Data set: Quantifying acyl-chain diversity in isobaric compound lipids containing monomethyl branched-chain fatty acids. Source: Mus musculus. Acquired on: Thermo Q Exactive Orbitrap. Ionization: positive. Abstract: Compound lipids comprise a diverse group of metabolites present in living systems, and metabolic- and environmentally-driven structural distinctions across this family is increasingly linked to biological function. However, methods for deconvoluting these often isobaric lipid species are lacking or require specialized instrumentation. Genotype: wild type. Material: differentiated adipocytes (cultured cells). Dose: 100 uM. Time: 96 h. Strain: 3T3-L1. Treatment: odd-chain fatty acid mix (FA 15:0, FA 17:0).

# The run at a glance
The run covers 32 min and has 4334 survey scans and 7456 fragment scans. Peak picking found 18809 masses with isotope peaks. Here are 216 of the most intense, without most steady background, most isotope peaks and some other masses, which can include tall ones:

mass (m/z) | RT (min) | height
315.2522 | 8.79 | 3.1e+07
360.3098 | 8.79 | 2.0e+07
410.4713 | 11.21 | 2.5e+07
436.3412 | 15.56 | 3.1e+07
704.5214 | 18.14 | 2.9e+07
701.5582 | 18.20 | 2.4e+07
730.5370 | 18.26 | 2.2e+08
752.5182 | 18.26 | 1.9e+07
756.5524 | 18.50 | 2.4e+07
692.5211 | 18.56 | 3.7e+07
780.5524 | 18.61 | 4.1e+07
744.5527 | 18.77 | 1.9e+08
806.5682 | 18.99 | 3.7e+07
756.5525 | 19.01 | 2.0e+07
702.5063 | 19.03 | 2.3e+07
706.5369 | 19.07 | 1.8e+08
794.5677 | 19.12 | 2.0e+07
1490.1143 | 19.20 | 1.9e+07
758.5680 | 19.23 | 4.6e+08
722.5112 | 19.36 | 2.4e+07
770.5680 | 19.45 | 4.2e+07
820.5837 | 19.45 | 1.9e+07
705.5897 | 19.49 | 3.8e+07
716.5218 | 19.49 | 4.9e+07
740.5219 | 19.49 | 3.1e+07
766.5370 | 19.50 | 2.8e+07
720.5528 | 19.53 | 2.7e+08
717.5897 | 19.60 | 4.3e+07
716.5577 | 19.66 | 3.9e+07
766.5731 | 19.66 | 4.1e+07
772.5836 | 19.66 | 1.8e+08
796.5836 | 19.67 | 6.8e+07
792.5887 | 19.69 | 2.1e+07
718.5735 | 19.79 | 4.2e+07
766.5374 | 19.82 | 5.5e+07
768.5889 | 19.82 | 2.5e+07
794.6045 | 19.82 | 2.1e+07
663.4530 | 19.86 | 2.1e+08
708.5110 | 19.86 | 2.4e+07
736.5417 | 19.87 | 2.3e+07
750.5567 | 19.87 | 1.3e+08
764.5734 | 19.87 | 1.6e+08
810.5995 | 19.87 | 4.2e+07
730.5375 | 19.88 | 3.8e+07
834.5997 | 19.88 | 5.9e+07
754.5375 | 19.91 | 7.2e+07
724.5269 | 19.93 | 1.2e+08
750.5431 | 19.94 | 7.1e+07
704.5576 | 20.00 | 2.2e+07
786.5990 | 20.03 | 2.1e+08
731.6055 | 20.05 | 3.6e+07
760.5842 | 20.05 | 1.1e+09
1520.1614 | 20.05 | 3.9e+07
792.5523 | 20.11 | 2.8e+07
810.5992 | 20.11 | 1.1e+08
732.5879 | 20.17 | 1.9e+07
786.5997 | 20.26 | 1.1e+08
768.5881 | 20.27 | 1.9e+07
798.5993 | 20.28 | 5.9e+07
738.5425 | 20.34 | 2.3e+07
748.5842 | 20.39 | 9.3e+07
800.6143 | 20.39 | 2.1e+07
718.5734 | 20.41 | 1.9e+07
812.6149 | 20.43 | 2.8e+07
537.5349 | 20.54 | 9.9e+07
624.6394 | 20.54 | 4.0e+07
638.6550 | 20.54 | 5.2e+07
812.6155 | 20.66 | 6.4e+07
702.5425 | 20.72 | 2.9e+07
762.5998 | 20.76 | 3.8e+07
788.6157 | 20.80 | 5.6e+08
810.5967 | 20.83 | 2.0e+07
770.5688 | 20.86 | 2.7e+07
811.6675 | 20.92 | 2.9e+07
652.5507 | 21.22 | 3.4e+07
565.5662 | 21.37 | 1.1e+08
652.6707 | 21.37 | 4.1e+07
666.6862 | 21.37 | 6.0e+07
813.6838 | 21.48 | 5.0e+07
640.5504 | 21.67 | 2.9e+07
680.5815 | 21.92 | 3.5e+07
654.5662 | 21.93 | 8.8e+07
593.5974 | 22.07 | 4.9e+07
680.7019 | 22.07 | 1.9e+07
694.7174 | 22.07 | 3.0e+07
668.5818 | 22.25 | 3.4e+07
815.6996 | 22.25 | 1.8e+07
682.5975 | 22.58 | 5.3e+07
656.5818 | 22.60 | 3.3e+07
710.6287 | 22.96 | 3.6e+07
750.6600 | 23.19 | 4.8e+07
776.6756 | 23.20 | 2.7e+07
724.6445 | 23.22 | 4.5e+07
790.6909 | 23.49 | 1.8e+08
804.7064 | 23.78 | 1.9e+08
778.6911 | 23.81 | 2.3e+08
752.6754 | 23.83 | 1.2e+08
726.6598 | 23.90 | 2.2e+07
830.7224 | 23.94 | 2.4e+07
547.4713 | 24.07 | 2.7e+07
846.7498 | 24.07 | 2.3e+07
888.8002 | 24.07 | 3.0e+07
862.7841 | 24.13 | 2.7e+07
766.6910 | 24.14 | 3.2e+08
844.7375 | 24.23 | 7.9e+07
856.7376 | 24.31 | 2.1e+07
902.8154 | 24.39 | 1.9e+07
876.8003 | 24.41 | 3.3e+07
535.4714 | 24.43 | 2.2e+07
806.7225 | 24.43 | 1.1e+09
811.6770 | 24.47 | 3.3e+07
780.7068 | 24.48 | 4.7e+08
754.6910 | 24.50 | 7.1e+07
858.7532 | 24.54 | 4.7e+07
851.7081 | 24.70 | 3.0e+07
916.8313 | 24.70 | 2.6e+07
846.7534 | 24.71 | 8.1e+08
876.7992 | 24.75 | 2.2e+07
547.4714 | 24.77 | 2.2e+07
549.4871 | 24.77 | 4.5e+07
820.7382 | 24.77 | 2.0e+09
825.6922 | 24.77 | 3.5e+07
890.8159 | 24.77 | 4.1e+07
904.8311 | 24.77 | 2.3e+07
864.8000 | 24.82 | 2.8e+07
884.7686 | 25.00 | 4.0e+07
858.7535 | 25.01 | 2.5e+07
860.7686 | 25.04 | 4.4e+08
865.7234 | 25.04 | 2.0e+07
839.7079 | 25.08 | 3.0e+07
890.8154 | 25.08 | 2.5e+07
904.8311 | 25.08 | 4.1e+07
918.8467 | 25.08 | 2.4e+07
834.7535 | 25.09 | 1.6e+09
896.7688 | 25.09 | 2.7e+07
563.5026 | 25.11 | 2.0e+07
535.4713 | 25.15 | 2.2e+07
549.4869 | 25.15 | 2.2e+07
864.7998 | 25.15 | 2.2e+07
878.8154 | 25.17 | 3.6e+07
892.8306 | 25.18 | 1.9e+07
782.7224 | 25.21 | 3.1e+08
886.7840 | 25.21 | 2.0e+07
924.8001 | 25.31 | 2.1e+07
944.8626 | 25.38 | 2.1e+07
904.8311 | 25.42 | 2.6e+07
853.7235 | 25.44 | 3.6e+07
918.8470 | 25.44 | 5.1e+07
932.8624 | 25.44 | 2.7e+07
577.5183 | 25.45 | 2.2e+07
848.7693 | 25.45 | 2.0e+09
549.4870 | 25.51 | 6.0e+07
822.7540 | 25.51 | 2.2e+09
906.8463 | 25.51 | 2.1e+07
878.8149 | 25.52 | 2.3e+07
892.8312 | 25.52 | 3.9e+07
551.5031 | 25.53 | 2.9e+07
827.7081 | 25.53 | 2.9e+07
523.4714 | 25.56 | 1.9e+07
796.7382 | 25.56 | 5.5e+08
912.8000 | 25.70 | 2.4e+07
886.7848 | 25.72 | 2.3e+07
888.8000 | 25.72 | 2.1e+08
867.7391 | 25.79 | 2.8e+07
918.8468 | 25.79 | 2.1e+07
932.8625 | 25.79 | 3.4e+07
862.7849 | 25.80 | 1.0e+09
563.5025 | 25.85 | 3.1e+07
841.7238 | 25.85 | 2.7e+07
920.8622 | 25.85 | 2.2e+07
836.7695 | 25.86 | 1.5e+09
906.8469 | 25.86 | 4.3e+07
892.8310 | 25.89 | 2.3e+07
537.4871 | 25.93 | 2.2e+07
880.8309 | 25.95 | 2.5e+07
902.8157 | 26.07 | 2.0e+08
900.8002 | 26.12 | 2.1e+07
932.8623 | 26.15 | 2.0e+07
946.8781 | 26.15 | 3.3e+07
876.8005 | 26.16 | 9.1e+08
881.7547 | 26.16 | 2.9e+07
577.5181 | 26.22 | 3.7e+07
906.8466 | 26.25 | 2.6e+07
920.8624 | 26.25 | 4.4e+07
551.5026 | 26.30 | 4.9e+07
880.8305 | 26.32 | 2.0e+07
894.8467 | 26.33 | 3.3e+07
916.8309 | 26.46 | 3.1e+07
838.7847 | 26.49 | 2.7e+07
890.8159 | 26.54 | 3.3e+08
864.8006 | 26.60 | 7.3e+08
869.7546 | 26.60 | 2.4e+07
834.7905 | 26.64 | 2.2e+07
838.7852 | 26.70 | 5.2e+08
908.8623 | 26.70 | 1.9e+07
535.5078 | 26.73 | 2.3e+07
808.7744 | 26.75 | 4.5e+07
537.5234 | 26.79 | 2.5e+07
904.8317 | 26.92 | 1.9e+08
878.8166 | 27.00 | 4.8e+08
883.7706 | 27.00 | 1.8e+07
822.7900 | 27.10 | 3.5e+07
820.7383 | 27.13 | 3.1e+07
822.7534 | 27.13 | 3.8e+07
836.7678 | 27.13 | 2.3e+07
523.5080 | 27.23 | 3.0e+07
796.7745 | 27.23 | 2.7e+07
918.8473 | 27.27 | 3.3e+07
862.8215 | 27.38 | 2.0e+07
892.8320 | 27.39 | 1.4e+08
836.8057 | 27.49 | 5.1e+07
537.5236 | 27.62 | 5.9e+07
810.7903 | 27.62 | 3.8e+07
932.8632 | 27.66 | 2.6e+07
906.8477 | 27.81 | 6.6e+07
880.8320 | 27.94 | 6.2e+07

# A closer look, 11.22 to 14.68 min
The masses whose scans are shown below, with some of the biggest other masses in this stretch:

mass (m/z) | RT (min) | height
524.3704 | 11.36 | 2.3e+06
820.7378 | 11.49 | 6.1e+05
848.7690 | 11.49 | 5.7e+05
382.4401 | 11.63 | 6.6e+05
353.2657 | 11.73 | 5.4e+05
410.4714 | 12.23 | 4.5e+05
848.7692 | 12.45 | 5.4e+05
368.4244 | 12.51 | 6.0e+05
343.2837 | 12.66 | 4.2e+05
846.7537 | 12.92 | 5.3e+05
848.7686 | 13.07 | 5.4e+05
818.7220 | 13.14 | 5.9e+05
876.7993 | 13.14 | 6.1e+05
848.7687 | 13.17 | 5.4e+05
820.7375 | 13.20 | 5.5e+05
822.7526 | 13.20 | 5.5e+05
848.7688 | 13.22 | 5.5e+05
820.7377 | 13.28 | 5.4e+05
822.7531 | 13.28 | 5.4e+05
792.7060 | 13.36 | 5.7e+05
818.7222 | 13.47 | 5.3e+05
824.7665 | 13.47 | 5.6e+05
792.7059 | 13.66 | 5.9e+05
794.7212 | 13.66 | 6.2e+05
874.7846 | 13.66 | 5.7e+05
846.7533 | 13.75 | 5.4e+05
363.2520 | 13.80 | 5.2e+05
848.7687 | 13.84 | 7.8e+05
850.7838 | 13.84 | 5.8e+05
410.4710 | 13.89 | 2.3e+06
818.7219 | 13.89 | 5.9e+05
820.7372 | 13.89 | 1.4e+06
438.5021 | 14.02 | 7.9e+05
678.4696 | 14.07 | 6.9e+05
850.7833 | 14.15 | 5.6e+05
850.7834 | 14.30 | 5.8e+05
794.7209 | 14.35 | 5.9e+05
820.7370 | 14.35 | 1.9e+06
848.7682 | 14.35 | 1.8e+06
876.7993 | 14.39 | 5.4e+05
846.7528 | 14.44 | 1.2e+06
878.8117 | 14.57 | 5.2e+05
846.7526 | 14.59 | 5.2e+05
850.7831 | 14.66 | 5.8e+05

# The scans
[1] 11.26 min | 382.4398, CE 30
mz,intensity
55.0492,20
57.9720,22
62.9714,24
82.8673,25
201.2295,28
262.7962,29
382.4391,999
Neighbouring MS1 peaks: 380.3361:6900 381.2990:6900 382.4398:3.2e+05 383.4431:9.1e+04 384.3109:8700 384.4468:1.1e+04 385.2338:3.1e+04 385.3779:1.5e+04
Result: The ion is C26H56N+. A better scan would help confirm this.

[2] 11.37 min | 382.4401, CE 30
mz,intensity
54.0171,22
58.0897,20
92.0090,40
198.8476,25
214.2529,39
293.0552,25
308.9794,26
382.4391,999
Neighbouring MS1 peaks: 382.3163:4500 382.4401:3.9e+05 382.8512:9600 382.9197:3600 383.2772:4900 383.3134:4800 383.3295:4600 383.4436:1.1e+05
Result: Ion formula probably C26H56N+.

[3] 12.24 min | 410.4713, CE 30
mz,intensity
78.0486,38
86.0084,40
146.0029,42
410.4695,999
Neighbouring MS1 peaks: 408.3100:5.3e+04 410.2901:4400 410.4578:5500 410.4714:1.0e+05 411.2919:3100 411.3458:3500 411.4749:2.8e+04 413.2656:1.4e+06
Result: Ion formula probably C28H60N+.

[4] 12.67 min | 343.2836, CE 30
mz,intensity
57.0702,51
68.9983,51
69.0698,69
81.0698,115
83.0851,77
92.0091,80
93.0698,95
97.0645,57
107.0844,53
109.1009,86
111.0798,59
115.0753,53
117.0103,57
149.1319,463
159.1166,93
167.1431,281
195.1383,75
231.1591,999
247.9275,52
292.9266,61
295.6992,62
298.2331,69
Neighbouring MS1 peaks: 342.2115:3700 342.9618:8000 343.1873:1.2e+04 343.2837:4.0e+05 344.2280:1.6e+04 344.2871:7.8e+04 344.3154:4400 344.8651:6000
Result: Ion C20H39O4+, likely [M+H]+ of C20H38O4; structure open. (p = 0.96). Class: Fatty Acyls.
Peak assignments: 57.0702: C4H9+; 69.0698: C5H9+; 81.0698: C6H9+; 83.0851: C6H11+; 93.0698: C7H9+; 97.0645: C6H9O+; 107.0844: C8H11+; 109.1009: C8H13+; 111.0798: C7H11O+; 115.0753: C6H11O2+; 149.1319: C11H17+; 159.1166: C12H15+; 167.1431: C11H19O+ (loss of C9H20O3); 231.1591: C12H23O4+ (loss of C8H16)
Structure candidates for C20H38O4 [M+H]+, most likely first: dibutyl dodecanedioate, CCCCOC(=O)CCCCCCCCCCC(=O)OCCCC: 24%; bis(2-methylpropyl) dodecanedioate, CC(C)COC(=O)CCCCCCCCCCC(=O)OCC(C)C: 6%; something else: 70%

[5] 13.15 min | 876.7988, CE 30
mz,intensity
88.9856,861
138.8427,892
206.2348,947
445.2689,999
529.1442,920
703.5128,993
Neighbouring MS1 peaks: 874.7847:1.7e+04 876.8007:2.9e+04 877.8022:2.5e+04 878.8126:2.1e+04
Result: Ion formula probably C55H106NO6+. A better scan would help confirm this. Much of the strong signal is not assigned to this ion.

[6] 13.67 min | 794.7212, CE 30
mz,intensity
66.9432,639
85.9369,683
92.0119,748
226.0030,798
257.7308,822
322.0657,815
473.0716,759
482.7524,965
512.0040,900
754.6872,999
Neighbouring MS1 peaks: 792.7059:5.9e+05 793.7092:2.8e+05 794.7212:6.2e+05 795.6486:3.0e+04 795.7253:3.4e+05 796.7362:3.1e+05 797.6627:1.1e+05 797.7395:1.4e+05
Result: Ion formula probably C49H96NO6+. Much of the strong signal is not assigned to this ion.

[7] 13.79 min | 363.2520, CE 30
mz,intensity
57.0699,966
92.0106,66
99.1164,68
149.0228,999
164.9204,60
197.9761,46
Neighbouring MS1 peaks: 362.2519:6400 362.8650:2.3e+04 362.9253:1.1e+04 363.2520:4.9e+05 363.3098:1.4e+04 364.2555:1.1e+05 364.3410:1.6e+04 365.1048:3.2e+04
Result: Tentatively Diheptyl phthalate, CCCCCCCOC(=O)c1ccccc1C(=O)OCCCCCCC or a related isomer (C22H34O4, [M+H]+). (p = 0.65). Class: Benzene and substituted derivatives.
Peak assignments: 57.0699: C4H9+; 99.1164: C7H15+; 149.0228: C8H5O3+

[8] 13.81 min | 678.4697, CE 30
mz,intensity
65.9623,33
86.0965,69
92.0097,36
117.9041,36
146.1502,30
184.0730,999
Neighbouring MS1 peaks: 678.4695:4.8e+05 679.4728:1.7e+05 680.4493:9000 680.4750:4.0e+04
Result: Ion formula probably C35H69NO9P+. (p = 0.74).
Peak assignments: 86.0965: C5H12N+; 184.0730: C5H15NO4P+

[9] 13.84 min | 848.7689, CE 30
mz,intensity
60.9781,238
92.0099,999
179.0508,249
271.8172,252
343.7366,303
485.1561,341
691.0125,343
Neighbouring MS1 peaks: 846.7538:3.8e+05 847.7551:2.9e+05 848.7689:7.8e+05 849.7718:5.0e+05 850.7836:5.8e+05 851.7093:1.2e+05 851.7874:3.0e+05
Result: Ion formula probably C53H102NO6+.

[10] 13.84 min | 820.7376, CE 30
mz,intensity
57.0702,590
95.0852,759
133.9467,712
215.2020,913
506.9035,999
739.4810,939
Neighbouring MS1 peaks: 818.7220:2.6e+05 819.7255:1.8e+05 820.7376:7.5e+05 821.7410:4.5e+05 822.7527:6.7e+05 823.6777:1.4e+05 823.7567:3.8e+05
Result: Ion formula probably C51H98NO6+. A better scan would help confirm this. Much of the strong signal is not assigned to this ion.

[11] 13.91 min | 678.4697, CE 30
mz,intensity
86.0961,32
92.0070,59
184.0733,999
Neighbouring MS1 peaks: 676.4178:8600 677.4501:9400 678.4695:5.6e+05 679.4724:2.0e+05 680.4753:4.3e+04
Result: Ion formula probably C35H69NO9P+. (p = 0.82). Class: Glycerophospholipids.
Peak assignments: 184.0733: C5H15NO4P+

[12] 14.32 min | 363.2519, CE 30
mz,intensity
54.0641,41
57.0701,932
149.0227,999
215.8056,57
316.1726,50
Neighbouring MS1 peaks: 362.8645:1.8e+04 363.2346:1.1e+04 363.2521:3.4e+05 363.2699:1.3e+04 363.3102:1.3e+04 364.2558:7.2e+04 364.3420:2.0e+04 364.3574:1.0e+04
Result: Ion C22H35O4+, likely [M+H]+ of C22H34O4; structure open. (p = 0.83). Class: Benzene and substituted derivatives.
Peak assignments: 57.0701: C4H9+; 149.0227: C8H5O3+

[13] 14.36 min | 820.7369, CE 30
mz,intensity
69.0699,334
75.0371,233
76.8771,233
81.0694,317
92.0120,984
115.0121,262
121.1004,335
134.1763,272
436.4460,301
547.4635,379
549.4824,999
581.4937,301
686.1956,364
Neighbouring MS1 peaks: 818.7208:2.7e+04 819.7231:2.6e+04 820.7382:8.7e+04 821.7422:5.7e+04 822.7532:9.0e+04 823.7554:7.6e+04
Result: Ion formula probably C51H98NO6+.

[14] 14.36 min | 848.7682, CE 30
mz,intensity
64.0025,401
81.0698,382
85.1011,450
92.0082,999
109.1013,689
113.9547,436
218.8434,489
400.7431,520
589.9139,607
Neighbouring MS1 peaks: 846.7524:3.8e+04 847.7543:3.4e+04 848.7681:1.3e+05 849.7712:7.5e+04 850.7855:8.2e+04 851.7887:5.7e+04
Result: Ion formula probably C53H102NO6+. A better scan would help confirm this. Much of the strong signal is not assigned to this ion.

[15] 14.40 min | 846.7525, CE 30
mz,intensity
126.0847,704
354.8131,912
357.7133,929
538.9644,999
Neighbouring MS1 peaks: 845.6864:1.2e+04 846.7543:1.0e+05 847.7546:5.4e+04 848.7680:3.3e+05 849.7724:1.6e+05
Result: Ion formula probably C53H100NO6+. A better scan would help confirm this. Much of the strong signal is not assigned to this ion.

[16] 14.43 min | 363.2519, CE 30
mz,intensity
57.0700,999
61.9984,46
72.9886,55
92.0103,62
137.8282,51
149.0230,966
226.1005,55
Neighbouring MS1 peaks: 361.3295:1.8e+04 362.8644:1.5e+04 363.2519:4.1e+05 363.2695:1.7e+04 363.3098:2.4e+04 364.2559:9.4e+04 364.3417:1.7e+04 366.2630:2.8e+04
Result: Ion C22H35O4+, likely [M+H]+ of C22H34O4; structure open. (p = 0.71). Class: Benzene and substituted derivatives.
Peak assignments: 57.0700: C4H9+; 149.0230: C8H5O3+
Structure candidates for C22H34O4 [M+H]+, most likely first: Diisoheptyl phthalate, CC(C)CCCCOC(=O)c1ccccc1C(=O)OCCCCC(C)C: 23%; Diheptyl phthalate, CCCCCCCOC(=O)c1ccccc1C(=O)OCCCCCCC: 18%; something else: 59%

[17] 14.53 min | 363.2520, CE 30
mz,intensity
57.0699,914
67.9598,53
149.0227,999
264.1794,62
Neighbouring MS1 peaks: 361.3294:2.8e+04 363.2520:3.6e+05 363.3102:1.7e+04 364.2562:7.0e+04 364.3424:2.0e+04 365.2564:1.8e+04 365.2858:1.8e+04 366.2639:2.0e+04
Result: Ion C22H35O4+, likely [M+H]+ of C22H34O4; structure open. (p = 0.92). Class: Benzene and substituted derivatives. A better scan would help confirm this.
Peak assignments: 57.0699: C4H9+; 149.0227: C8H5O3+

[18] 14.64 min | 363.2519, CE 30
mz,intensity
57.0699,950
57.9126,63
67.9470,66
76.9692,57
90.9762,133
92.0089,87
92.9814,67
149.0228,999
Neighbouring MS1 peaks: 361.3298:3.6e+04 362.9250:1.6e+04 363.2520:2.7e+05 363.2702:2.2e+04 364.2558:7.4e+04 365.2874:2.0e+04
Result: Ion C22H35O4+, likely [M+H]+ of C22H34O4; structure open. (p = 0.71). Class: Benzene and substituted derivatives.
Peak assignments: 57.0699: C4H9+; 149.0228: C8H5O3+
Structure candidates for C22H34O4 [M+H]+, most likely first: Diisoheptyl phthalate, CC(C)CCCCOC(=O)c1ccccc1C(=O)OCCCCC(C)C: 23%; Diheptyl phthalate, CCCCCCCOC(=O)c1ccccc1C(=O)OCCCCCCC: 18%; something else: 59%

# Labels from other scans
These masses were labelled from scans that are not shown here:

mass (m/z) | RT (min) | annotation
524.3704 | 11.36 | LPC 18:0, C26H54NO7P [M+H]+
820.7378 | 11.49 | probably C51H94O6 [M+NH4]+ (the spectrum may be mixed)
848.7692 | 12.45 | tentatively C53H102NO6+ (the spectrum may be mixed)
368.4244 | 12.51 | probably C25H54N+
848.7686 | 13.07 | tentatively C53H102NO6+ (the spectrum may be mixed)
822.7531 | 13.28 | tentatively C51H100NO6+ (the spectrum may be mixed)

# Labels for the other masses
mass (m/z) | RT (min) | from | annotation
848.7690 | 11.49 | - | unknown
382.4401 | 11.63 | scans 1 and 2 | probably C26H56N+
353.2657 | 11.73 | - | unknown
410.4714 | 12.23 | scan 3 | tentatively C28H60N+
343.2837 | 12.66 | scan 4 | probably C20H38O4 [M+H]+
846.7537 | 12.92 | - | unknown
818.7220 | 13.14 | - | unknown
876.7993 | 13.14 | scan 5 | tentatively C55H106NO6+ (the spectrum may be mixed)
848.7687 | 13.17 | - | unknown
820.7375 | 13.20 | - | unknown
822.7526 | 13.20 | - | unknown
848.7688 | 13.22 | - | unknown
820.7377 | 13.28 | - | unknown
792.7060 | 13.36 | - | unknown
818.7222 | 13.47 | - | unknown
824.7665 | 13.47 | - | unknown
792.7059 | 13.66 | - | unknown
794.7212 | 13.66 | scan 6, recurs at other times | tentatively C49H96NO6+ (the spectrum may be mixed) (perhaps background, or a peak's tail)
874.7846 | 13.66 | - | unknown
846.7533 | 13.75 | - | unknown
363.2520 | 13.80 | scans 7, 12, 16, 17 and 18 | tentatively Diheptyl phthalate or an isomer, C22H34O4 [M+H]+, usually a lab contaminant
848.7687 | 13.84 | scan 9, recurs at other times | tentatively C53H102NO6+ (perhaps background, or a peak's tail)
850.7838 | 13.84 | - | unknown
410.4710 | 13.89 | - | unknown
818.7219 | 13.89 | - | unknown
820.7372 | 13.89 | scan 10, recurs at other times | tentatively C51H98NO6+ (the spectrum may be mixed) (perhaps background, or a peak's tail)
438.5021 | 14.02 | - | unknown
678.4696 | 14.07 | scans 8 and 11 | tentatively C35H69NO9P+
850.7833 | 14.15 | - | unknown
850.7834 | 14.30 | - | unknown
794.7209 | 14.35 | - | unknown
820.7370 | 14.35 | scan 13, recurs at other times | tentatively C51H98NO6+ (perhaps background, or a peak's tail)
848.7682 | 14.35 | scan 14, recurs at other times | tentatively C53H102NO6+ (the spectrum may be mixed) (perhaps background, or a peak's tail)
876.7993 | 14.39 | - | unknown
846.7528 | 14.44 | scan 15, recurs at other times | tentatively C53H100NO6+ (the spectrum may be mixed) (perhaps background, or a peak's tail)
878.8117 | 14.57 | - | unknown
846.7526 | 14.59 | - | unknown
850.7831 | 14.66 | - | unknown